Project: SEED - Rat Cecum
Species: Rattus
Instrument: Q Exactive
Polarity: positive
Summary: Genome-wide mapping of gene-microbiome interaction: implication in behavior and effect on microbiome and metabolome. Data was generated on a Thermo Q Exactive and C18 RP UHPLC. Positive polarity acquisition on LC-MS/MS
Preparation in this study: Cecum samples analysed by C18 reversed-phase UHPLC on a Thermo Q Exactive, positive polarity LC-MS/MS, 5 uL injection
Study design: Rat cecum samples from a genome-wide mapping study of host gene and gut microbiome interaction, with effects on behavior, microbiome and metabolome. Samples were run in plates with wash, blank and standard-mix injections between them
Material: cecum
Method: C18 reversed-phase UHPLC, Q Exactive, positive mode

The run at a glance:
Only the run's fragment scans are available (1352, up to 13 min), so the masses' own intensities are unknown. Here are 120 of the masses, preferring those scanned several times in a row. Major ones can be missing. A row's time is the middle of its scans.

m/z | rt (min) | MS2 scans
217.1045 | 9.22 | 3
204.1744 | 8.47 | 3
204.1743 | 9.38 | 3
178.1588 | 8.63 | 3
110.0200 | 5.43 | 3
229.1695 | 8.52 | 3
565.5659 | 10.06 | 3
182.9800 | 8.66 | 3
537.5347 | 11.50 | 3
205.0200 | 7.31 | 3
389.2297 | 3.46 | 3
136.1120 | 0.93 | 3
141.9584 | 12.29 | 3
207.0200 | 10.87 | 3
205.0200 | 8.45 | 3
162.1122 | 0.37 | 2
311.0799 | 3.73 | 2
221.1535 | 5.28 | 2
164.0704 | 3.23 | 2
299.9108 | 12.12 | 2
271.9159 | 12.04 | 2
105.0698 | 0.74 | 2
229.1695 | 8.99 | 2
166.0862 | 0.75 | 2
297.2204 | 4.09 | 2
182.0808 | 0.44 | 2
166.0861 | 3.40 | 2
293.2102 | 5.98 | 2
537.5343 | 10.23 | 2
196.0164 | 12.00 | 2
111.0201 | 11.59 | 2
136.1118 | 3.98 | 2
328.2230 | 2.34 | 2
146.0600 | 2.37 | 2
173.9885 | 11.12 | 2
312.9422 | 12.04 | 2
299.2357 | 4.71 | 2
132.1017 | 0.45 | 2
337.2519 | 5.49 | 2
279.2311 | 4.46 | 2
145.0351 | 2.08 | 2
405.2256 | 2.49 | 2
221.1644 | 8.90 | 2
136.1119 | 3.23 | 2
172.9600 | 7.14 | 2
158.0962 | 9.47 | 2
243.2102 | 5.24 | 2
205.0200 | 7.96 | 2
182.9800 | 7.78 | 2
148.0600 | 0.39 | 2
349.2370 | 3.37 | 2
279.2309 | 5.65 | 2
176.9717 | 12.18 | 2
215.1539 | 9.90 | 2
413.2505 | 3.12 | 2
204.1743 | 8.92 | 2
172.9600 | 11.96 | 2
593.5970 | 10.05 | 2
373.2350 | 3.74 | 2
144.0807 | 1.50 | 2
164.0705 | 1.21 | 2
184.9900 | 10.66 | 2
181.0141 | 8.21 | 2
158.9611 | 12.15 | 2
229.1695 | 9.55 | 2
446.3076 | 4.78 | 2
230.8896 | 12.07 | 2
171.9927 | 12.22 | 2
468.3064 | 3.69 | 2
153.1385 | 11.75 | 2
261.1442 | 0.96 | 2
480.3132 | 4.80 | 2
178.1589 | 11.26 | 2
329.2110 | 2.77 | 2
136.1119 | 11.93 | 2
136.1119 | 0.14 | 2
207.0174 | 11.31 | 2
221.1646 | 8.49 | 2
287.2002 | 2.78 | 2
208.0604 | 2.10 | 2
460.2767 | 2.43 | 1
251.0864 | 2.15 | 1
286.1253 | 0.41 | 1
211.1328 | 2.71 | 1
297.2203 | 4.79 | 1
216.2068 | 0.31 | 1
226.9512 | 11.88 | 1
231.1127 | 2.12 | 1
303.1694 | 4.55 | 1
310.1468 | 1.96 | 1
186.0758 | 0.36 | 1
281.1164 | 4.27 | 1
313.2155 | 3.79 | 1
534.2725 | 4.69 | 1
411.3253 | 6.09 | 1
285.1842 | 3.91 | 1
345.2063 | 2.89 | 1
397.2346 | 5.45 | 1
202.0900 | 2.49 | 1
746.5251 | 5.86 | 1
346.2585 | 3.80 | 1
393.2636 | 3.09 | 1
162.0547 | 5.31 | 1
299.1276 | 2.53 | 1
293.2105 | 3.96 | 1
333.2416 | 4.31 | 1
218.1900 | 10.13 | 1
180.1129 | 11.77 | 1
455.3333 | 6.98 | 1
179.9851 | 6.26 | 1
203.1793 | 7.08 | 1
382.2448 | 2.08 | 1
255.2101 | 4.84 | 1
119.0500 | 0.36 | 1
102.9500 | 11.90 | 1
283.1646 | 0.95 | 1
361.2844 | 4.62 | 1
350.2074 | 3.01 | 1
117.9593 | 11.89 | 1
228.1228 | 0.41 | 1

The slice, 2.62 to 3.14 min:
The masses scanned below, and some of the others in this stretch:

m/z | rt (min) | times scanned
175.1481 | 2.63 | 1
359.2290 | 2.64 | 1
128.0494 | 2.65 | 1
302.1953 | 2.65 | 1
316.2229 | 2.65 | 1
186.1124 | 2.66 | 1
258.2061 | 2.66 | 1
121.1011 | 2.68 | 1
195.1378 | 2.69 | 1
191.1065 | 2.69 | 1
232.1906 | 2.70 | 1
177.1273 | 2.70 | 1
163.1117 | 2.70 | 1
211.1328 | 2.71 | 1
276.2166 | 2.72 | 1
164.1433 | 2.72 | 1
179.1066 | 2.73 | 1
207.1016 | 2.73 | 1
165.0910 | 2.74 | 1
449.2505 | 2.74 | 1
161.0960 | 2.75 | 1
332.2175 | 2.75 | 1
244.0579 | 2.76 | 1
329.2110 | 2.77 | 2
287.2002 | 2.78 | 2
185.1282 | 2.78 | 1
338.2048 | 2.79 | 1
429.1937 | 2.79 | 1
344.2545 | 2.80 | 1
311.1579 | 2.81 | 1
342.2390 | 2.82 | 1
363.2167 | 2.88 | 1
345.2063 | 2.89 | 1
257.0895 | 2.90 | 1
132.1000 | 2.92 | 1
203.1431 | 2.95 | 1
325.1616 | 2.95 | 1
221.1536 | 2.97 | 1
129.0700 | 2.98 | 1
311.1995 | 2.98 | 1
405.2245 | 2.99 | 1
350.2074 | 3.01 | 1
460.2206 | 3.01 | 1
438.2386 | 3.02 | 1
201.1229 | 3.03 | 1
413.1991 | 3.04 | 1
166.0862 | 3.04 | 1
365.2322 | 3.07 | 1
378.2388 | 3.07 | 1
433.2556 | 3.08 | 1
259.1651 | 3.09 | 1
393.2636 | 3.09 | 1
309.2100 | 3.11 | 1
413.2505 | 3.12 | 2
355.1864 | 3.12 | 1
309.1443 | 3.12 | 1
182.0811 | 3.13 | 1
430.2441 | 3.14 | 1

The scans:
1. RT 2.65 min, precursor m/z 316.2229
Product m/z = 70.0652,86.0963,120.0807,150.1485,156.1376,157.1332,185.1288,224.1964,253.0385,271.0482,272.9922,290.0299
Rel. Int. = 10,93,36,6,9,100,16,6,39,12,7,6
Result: C15H30N3O4+; most likely C15H29N3O4 as [M+H]+. No structure assigned. (p = 0.94).
Annotated peaks: 185.1288: C9H17N2O2+; 157.1332: C8H17N2O+; 156.1376: C9H18NO+; 120.0807: C8H10N+; 86.0963: C5H12N+; 70.0652: C4H8N+
Chance of each structure for C15H29N3O4 [M+H]+: 0.08 Ala-Ile-Ile, CCC(C)C(NC(=O)C(NC(=O)C(C)N)C(C)CC)C(=O)O; 0.06 Ala-Ile-Leu, CCC(C)C(NC(=O)C(C)N)C(=O)NC(CC(C)C)C(=O)O; 0.05 Ala-Leu-Ile, CCC(C)C(NC(=O)C(CC(C)C)NC(=O)C(C)N)C(=O)O; 0.03 Ala-Leu-Leu, CC(C)CC(NC(=O)C(CC(C)C)NC(=O)C(C)N)C(=O)O; 0.78 other

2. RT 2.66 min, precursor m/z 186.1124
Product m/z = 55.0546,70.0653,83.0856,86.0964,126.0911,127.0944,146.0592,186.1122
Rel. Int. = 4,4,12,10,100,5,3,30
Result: Composition C9H16NO3+; not identified further. (p = 0.99).
Annotated peaks: 186.1122: C9H16NO3+ (precursor); 126.0911: C7H12NO+; 86.0964: C5H12N+; 83.0856: C6H11+; 55.0546: C4H7+

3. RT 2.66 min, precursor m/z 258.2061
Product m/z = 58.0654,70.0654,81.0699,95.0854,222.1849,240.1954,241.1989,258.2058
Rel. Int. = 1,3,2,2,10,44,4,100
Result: Composition C14H28NO3+; not identified further. (p = 1.00).
Annotated peaks: 258.2058: C14H28NO3+ (precursor); 240.1954: C14H26NO2+; 222.1849: C14H24NO+; 70.0654: C4H8N+

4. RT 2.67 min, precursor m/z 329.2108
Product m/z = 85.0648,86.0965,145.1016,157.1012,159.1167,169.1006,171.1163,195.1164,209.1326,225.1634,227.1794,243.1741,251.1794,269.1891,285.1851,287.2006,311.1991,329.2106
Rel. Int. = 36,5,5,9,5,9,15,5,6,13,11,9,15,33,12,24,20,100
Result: Level 4: C21H29O3+.
Annotated peaks: 329.2106: C21H29O3+ (precursor); 311.1991: C21H27O2+; 287.2006: C19H27O2+; 285.1851: C19H25O2+; 269.1891: C19H25O+; 251.1794: C19H23+; 243.1741: C17H23O+; 227.1794: C17H23+; 225.1634: C17H21+; 209.1326: C16H17+; 195.1164: C15H15+; 171.1163: C13H15+; 169.1006: C13H13+; 159.1167: C12H15+; 157.1012: C12H13+; 145.1016: C11H13+; 85.0648: C5H9O+

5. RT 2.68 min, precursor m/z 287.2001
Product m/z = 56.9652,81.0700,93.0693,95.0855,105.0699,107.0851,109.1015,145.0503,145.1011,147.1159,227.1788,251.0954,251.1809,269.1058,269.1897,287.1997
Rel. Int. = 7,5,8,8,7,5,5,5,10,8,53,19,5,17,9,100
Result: Composition C19H27O2+; not identified further. (p = 0.96).
Annotated peaks: 287.1997: C19H27O2+ (precursor); 269.1897: C19H25O+; 227.1788: C17H23+; 147.1159: C11H15+; 145.1011: C11H13+; 109.1015: C8H13+; 107.0851: C8H11+; 105.0699: C8H9+; 95.0855: C7H11+; 93.0693: C7H9+; 81.0700: C6H9+

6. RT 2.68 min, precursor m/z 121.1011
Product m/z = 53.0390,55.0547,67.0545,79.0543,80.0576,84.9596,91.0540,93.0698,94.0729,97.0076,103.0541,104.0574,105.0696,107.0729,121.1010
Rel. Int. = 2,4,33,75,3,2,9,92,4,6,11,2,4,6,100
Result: Composition C9H13+; not identified further. (p = 1.00).
Annotated peaks: 121.1010: C9H13+ (precursor); 105.0696: C8H9+; 93.0698: C7H9+; 91.0540: C7H7+; 79.0543: C6H7+; 67.0545: C5H7+; 55.0547: C4H7+

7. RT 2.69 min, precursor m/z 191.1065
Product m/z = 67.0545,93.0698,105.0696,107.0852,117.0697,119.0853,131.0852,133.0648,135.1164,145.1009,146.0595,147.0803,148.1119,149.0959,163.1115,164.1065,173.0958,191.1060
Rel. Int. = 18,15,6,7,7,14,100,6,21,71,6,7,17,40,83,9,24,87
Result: Composition C12H15O2+; not identified further. (p = 1.00).
Annotated peaks: 191.1060: C12H15O2+ (precursor); 173.0958: C12H13O+; 163.1115: C11H15O+; 149.0959: C10H13O+; 147.0803: C10H11O+; 145.1009: C11H13+; 135.1164: C10H15+; 133.0648: C9H9O+; 131.0852: C10H11+; 119.0853: C9H11+; 117.0697: C9H9+; 107.0852: C8H11+; 105.0696: C8H9+; 93.0698: C7H9+; 67.0545: C5H7+

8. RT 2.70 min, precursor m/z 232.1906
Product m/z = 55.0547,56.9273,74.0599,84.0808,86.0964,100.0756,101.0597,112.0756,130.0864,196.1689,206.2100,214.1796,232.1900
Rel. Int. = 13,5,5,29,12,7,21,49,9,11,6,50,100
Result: C12H26NO3+; most likely C12H25NO3 as [M+H]+. No structure assigned. (p = 0.97).
Annotated peaks: 232.1900: C12H26NO3+ (precursor); 214.1796: C12H24NO2+; 196.1689: C12H22NO+; 130.0864: C6H12NO2+; 112.0756: C6H10NO+; 101.0597: C5H9O2+; 100.0756: C5H10NO+; 86.0964: C5H12N+; 84.0808: C5H10N+; 74.0599: C3H8NO+; 55.0547: C4H7+

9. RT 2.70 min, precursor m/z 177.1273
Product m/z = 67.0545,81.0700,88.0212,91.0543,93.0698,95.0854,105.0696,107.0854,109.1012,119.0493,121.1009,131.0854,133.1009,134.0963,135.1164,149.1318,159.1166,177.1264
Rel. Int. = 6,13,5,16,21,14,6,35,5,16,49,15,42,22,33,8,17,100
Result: Composition C12H17O+; not identified further. (p = 1.00).
Annotated peaks: 177.1264: C12H17O+ (precursor); 159.1166: C12H15+; 149.1318: C11H17+; 135.1164: C10H15+; 133.1009: C10H13+; 131.0854: C10H11+; 121.1009: C9H13+; 119.0493: C8H7O+; 109.1012: C8H13+; 107.0854: C8H11+; 105.0696: C8H9+; 95.0854: C7H11+; 93.0698: C7H9+; 91.0543: C7H7+; 81.0700: C6H9+; 67.0545: C5H7+

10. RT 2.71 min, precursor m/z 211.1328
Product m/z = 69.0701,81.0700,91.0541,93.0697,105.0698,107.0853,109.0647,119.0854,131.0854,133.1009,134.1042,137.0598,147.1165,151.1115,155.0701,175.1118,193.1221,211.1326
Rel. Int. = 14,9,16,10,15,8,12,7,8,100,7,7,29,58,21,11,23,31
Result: [M+H]+ of Jasmonic acid (C12H18O3); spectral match. C(=O)(O)CC1CCC(=O)C1CC=CCC.
Annotated peaks: 211.1326: C12H19O3+ (precursor); 193.1221: C12H17O2+; 175.1118: C12H15O+; 155.0701: C8H11O3+ (*CC1C(=O)CCC1CC(=O)O); 151.1115: C10H15O+ (*C1CCC(=O)C1CC=CCC); 147.1165: C11H15+; 137.0598: C8H9O2+; 133.1009: C10H13+; 131.0854: C10H11+; 119.0854: C9H11+; 109.0647: C7H9O+; 107.0853: C8H11+; 105.0698: C8H9+; 93.0697: C7H9+; 91.0541: C7H7+; 81.0700: C6H9+; 69.0701: C5H9+ (*CC=CCC)

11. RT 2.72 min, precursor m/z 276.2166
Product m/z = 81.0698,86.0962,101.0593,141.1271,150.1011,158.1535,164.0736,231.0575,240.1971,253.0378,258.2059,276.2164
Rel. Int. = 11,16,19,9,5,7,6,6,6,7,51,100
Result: C14H30NO4+; most likely C14H29NO4 as [M+H]+. No structure assigned. (p = 0.80).
Annotated peaks: 276.2164: C14H30NO4+ (precursor); 258.2059: C14H28NO3+; 158.1535: C9H20NO+; 141.1271: C9H17O+; 101.0593: C5H9O2+; 86.0962: C5H12N+; 81.0698: C6H9+

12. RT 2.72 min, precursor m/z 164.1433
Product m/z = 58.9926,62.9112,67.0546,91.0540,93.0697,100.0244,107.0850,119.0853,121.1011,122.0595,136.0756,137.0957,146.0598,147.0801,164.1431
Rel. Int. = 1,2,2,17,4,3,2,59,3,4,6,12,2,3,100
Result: Composition C11H18N+; not identified further. (p = 1.00).
Annotated peaks: 164.1431: C11H18N+ (precursor); 121.1011: C9H13+; 119.0853: C9H11+; 107.0850: C8H11+; 93.0697: C7H9+; 91.0540: C7H7+

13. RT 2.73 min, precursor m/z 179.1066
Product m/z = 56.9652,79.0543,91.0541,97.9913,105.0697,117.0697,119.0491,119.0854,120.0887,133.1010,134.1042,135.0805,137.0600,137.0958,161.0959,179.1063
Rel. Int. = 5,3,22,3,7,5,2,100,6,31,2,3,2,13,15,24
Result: Level 3: related to the [M+H-H2O]+ ion of 3-hydroxy-4,6-nonadienoic acid, CCC=CC=CC(O)CC(=O)O, with +C2H2 (+26.0157 Da). That gives C11H15O2+. Suggests C2H2 more (two carbons and a double bond). The formula is firmer than the structure.
Annotated peaks: 179.1063: C11H15O2+ (precursor); 161.0959: C11H13O+; 137.0958: C9H13O+; 137.0600: C8H9O2+; 135.0805: C9H11O+; 133.1010: C10H13+; 119.0854: C9H11+; 117.0697: C9H9+; 105.0697: C8H9+; 91.0541: C7H7+; 79.0543: C6H7+

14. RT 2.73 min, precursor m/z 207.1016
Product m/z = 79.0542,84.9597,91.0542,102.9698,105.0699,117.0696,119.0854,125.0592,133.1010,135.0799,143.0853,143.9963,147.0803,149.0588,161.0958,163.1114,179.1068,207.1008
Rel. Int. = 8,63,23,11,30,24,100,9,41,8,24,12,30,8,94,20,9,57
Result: Composition C12H15O3+; not identified further. (p = 1.00).
Annotated peaks: 207.1008: C12H15O3+ (precursor); 179.1068: C11H15O2+; 163.1114: C11H15O+; 161.0958: C11H13O+; 149.0588: C9H9O2+; 147.0803: C10H11O+; 143.0853: C11H11+; 135.0799: C9H11O+; 133.1010: C10H13+; 125.0592: C7H9O2+; 119.0854: C9H11+; 117.0696: C9H9+; 105.0699: C8H9+; 91.0542: C7H7+; 79.0542: C6H7+
Chance of each structure for C12H14O3 [M+H]+: 0.08 4-methyl-2-oxatricyclo[6.3.1.04,12]dodec-7-ene-3,9-dione, CC12CCC=C3C(=O)CCC(OC1=O)C32; 0.08 3a,4,5,6,9,10-hexahydro-1H-benzo[d][1]benzofuran-2,8-dione, O=C1C=C2CCCC3OC(=O)CC23CC1; 0.06 CC12CCC(=O)C1C1(C=CC(=O)O1)CC2; 0.78 other

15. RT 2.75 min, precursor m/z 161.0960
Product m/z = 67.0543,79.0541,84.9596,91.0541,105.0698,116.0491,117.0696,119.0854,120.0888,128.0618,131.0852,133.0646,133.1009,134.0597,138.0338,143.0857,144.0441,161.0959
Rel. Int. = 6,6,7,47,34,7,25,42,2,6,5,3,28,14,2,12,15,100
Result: Composition C11H13O+; not identified further. (p = 1.00).
Annotated peaks: 161.0959: C11H13O+ (precursor); 143.0857: C11H11+; 133.1009: C10H13+; 133.0646: C9H9O+; 131.0852: C10H11+; 128.0618: C10H8+•; 119.0854: C9H11+; 117.0696: C9H9+; 105.0698: C8H9+; 91.0541: C7H7+; 79.0541: C6H7+; 67.0543: C5H7+

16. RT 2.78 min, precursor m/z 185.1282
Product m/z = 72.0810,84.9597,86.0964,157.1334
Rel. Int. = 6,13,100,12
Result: Composition C9H17N2O2+; not identified further. (p = 1.00). Likely class: Carboxylic acids and derivatives.
Annotated peaks: 157.1334: C8H17N2O+; 86.0964: C5H12N+; 72.0810: C4H10N+

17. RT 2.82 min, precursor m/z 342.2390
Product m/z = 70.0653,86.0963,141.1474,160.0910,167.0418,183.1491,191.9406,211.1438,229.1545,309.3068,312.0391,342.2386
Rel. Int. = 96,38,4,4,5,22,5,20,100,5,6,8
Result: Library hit: diprotin A; C17H31N3O4; [M+H]+; CCC(C)C(N)C(=O)N1CCCC1C(=O)NC(C(=O)O)C(C)CC. A positional isomer or stereoisomer could give the same spectrum. Class: Organic acids and derivatives > Carboxylic acids and derivatives.
Annotated peaks: 342.2386: C17H32N3O4+ (precursor); 229.1545: C11H21N2O3+; 211.1438: C11H19N2O2+; 183.1491: C10H19N2O+; 86.0963: C5H12N+; 70.0653: C4H8N+

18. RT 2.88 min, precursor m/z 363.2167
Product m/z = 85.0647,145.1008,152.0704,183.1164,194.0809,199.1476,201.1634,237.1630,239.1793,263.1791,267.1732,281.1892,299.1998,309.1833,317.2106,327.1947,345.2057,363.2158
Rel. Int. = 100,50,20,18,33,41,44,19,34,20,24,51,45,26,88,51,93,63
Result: Composition C21H31O5+; not identified further. (p = 0.93). Likely class: Steroids and steroid derivatives.
Annotated peaks: 363.2158: C21H31O5+ (precursor); 345.2057: C21H29O4+; 327.1947: C21H27O3+; 317.2106: C20H29O3+; 309.1833: C21H25O2+; 299.1998: C20H27O2+; 281.1892: C20H25O+; 267.1732: C19H23O+; 263.1791: C20H23+; 239.1793: C18H23+; 237.1630: C18H21+; 201.1634: C15H21+; 199.1476: C15H19+; 183.1164: C14H15+; 145.1008: C11H13+; 85.0647: C5H9O+

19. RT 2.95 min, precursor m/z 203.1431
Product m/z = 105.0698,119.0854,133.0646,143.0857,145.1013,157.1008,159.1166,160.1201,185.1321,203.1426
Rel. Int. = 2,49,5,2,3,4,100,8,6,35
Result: Composition C14H19O+; not identified further. (p = 0.99).
Annotated peaks: 203.1426: C14H19O+ (precursor); 185.1321: C14H17+; 159.1166: C12H15+; 157.1008: C12H13+; 133.0646: C9H9O+; 119.0854: C9H11+

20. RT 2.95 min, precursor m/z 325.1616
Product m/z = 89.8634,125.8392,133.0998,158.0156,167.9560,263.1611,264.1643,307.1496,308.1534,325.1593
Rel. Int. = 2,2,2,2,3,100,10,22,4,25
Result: C15H26NaO6+; most likely C15H26O6 as [M+Na]+. No structure assigned. (p = 0.98).
Annotated peaks: 325.1593: C15H26NaO6+ (precursor); 263.1611: C14H24NaO3+

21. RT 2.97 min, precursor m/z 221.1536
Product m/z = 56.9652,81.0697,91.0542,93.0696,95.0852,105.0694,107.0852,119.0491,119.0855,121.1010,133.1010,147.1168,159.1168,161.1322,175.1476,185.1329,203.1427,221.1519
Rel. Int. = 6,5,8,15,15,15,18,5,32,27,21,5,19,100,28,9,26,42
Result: C14H21O2+; most likely C14H20O2 as [M+H]+. No structure assigned. (p = 0.83).
Annotated peaks: 221.1519: C14H21O2+ (precursor); 203.1427: C14H19O+; 185.1329: C14H17+; 175.1476: C13H19+; 161.1322: C12H17+; 159.1168: C12H15+; 147.1168: C11H15+; 133.1010: C10H13+; 121.1010: C9H13+; 119.0855: C9H11+; 119.0491: C8H7O+; 107.0852: C8H11+; 105.0694: C8H9+; 95.0852: C7H11+; 93.0696: C7H9+; 91.0542: C7H7+; 81.0697: C6H9+

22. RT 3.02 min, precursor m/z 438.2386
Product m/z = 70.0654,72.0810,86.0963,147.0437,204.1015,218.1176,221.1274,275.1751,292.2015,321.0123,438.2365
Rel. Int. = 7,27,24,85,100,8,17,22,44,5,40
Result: Formula C25H31N3O4, ion [M+H]+. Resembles Dicoumaroyl Spermidine (O=C(C=Cc1ccc(O)cc1)NCCCCNCCCNC(=O)C=Cc1ccc(O)cc1) but not peak for peak; possibly an isomer. Class: Benzenoids / Benzene and substituted derivatives.
Annotated peaks: 438.2365: C25H32N3O4+ (precursor); 292.2015: C16H26N3O2+; 275.1751: C16H23N2O2+; 221.1274: C12H17N2O2+; 204.1015: C12H14NO2+; 147.0437: C9H7O2+; 72.0810: C4H10N+

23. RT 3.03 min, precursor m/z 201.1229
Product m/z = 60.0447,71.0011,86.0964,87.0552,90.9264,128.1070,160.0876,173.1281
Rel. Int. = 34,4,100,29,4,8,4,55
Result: Composition C9H17N2O3+; not identified further. (p = 1.00). Likely class: Carboxylic acids and derivatives.
Annotated peaks: 173.1281: C8H17N2O2+; 128.1070: C7H14NO+; 87.0552: C3H7N2O+; 86.0964: C5H12N+; 60.0447: C2H6NO+

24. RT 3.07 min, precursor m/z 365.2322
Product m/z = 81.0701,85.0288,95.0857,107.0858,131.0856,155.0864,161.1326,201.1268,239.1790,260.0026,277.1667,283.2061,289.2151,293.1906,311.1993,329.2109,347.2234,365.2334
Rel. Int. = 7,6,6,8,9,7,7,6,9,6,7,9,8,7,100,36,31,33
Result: Composition C21H33O5+; not identified further. (p = 0.97).
Annotated peaks: 365.2334: C21H33O5+ (precursor); 329.2109: C21H29O3+; 311.1993: C21H27O2+; 293.1906: C21H25O+; 289.2151: C19H29O2+; 283.2061: C20H27O+; 239.1790: C18H23+; 201.1268: C14H17O+; 161.1326: C12H17+; 131.0856: C10H11+; 107.0858: C8H11+; 95.0857: C7H11+; 85.0288: C4H5O2+; 81.0701: C6H9+
Chance of each structure for C21H32O5 [M+H]+: 0.07 3a,11b,21-Trihydroxy-20-oxo-5b-pregnan-18-al, CC12CCC(O)CC1CCC1C2C(O)CC2(C=O)C(C(=O)CO)CCC12; 0.05 Tetrahydroaldosterone, CC12CCC(O)CC1CCC1C2C2CC3(C(O)O2)C(C(=O)CO)CCC13; 0.03 Tenacigenin B, CC(=O)C1CCC23OC24CCC2CC(O)CCC2(C)C4C(O)C(O)C13C; 0.85 other

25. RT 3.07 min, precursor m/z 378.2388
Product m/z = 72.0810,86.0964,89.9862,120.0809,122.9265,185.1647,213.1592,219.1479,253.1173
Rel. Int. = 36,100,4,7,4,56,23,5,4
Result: C20H32N3O4+; most likely C20H31N3O4 as [M+H]+. No structure assigned. (p = 0.99). Likely class: Polypeptides.
Annotated peaks: 253.1173: C12H17N2O4+; 219.1479: C13H19N2O+; 213.1592: C11H21N2O2+; 185.1647: C10H21N2O+; 120.0809: C8H10N+; 86.0964: C5H12N+; 72.0810: C4H10N+
Chance of each structure for C20H31N3O4 [M+H]+: 0.44 Ile-Val-Phe, CCC(C)C(N)C(=O)NC(C(=O)NC(Cc1ccccc1)C(=O)O)C(C)C; 0.04 Leu-Val-Phe, CC(C)CC(N)C(=O)NC(C(=O)NC(Cc1ccccc1)C(=O)O)C(C)C; 0.03 Val-Ile-Phe, CCC(C)C(NC(=O)C(N)C(C)C)C(=O)NC(Cc1ccccc1)C(=O)O; 0.49 other

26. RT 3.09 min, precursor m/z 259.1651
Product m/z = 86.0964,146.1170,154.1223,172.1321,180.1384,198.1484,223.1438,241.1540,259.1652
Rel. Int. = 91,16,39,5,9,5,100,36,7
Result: Composition C12H23N2O4+; not identified further. (p = 0.99).
Annotated peaks: 259.1652: C12H23N2O4+ (precursor); 241.1540: C12H21N2O3+; 223.1438: C12H19N2O2+; 198.1484: C11H20NO2+; 180.1384: C11H18NO+; 172.1321: C9H18NO2+; 154.1223: C9H16NO+; 146.1170: C7H16NO2+; 86.0964: C5H12N+

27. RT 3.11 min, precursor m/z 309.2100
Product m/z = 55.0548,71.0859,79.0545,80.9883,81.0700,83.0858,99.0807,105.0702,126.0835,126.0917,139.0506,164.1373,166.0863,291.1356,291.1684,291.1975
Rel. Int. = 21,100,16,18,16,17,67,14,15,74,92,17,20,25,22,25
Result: Small ions: 105.0702 C8H9+, 99.0807 C6H11O+, 83.0858 C6H11+, 81.0700 C6H9+, 79.0545 C6H7+, 71.0859 C5H11+. No formula scored well. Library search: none.

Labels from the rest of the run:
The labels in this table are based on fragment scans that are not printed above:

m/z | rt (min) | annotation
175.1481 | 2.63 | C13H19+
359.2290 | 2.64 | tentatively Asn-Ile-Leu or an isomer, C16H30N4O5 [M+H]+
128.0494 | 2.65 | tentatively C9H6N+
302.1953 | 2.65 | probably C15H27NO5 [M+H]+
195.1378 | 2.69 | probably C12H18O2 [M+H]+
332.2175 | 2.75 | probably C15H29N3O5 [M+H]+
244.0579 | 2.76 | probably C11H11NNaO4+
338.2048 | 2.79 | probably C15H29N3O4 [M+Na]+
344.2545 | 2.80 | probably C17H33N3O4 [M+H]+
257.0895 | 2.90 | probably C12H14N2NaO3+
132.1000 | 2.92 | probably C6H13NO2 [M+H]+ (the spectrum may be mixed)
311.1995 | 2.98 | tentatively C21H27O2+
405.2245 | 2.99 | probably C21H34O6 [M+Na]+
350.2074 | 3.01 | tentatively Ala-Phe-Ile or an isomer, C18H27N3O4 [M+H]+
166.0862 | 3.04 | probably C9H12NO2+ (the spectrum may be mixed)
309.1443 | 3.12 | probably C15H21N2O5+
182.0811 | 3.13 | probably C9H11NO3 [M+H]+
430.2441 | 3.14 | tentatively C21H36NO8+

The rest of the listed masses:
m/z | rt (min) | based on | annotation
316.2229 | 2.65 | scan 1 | probably C15H29N3O4 [M+H]+
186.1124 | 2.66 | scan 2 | C9H16NO3+
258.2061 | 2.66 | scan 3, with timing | probably [M+H-H2O]+ of the molecule that gives 276.2166 (C14H29NO4)
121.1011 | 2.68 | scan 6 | C9H13+
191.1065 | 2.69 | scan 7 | C12H15O2+
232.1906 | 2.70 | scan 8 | probably C12H25NO3 [M+H]+
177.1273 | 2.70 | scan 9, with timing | probably [M+H-H2O]+ of the molecule that gives 195.1378 (C12H18O2)
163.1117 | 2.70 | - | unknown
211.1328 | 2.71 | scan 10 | putatively Jasmonic acid, C12H18O3 [M+H]+
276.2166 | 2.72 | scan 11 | probably C14H29NO4 [M+H]+
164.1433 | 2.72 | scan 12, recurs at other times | C11H18N+ (perhaps background, or a peak's tail)
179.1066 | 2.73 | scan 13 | C11H15O2+
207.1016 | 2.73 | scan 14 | C12H15O3+
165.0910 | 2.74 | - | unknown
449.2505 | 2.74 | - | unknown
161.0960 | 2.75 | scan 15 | C11H13O+
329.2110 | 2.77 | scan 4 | C21H29O3+
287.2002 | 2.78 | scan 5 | C19H27O2+
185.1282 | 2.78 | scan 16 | C9H17N2O2+
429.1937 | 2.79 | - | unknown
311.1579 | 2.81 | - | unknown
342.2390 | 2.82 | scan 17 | putatively diprotin A or an isomer, C17H31N3O4 [M+H]+
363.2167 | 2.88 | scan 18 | C21H31O5+
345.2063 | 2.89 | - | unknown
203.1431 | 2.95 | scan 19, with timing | probably [M+H-H2O]+ of the molecule that gives 221.1536 (C14H20O2)
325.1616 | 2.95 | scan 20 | probably C15H26O6 [M+Na]+
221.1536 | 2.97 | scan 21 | probably C14H20O2 [M+H]+
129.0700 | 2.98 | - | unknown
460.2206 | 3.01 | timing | probably [M+Na]+ of the molecule that gives 438.2386 (tentatively Dicoumaroyl Spermidine or an isomer)
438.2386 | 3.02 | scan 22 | tentatively Dicoumaroyl Spermidine or an isomer, C25H31N3O4 [M+H]+
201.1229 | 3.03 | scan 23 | C9H17N2O3+
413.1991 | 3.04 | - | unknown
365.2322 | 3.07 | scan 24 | C21H33O5+
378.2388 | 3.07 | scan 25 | probably C20H31N3O4 [M+H]+
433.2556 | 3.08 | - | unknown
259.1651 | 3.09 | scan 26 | C12H23N2O4+
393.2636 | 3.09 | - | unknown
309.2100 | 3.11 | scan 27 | unknown
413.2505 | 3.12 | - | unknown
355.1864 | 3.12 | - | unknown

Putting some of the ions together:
- At 2.69 min, 2 masses probably come from one molecule, C12H18O2: 195.1378 [M+H]+ and 177.1273 [M+H-H2O]+.
- At 2.72 min, 2 masses probably come from one molecule, C14H29NO4: 276.2166 [M+H]+ and 258.2061 [M+H-H2O]+.
- At 2.97 min, 2 masses probably come from one molecule, C14H20O2: 221.1536 [M+H]+ and 203.1431 [M+H-H2O]+.
- At 3.02 min, 2 masses probably come from one molecule, tentatively Dicoumaroyl Spermidine or an isomer (C25H31N3O4): 438.2386 [M+H]+ and 460.2206 [M+Na]+.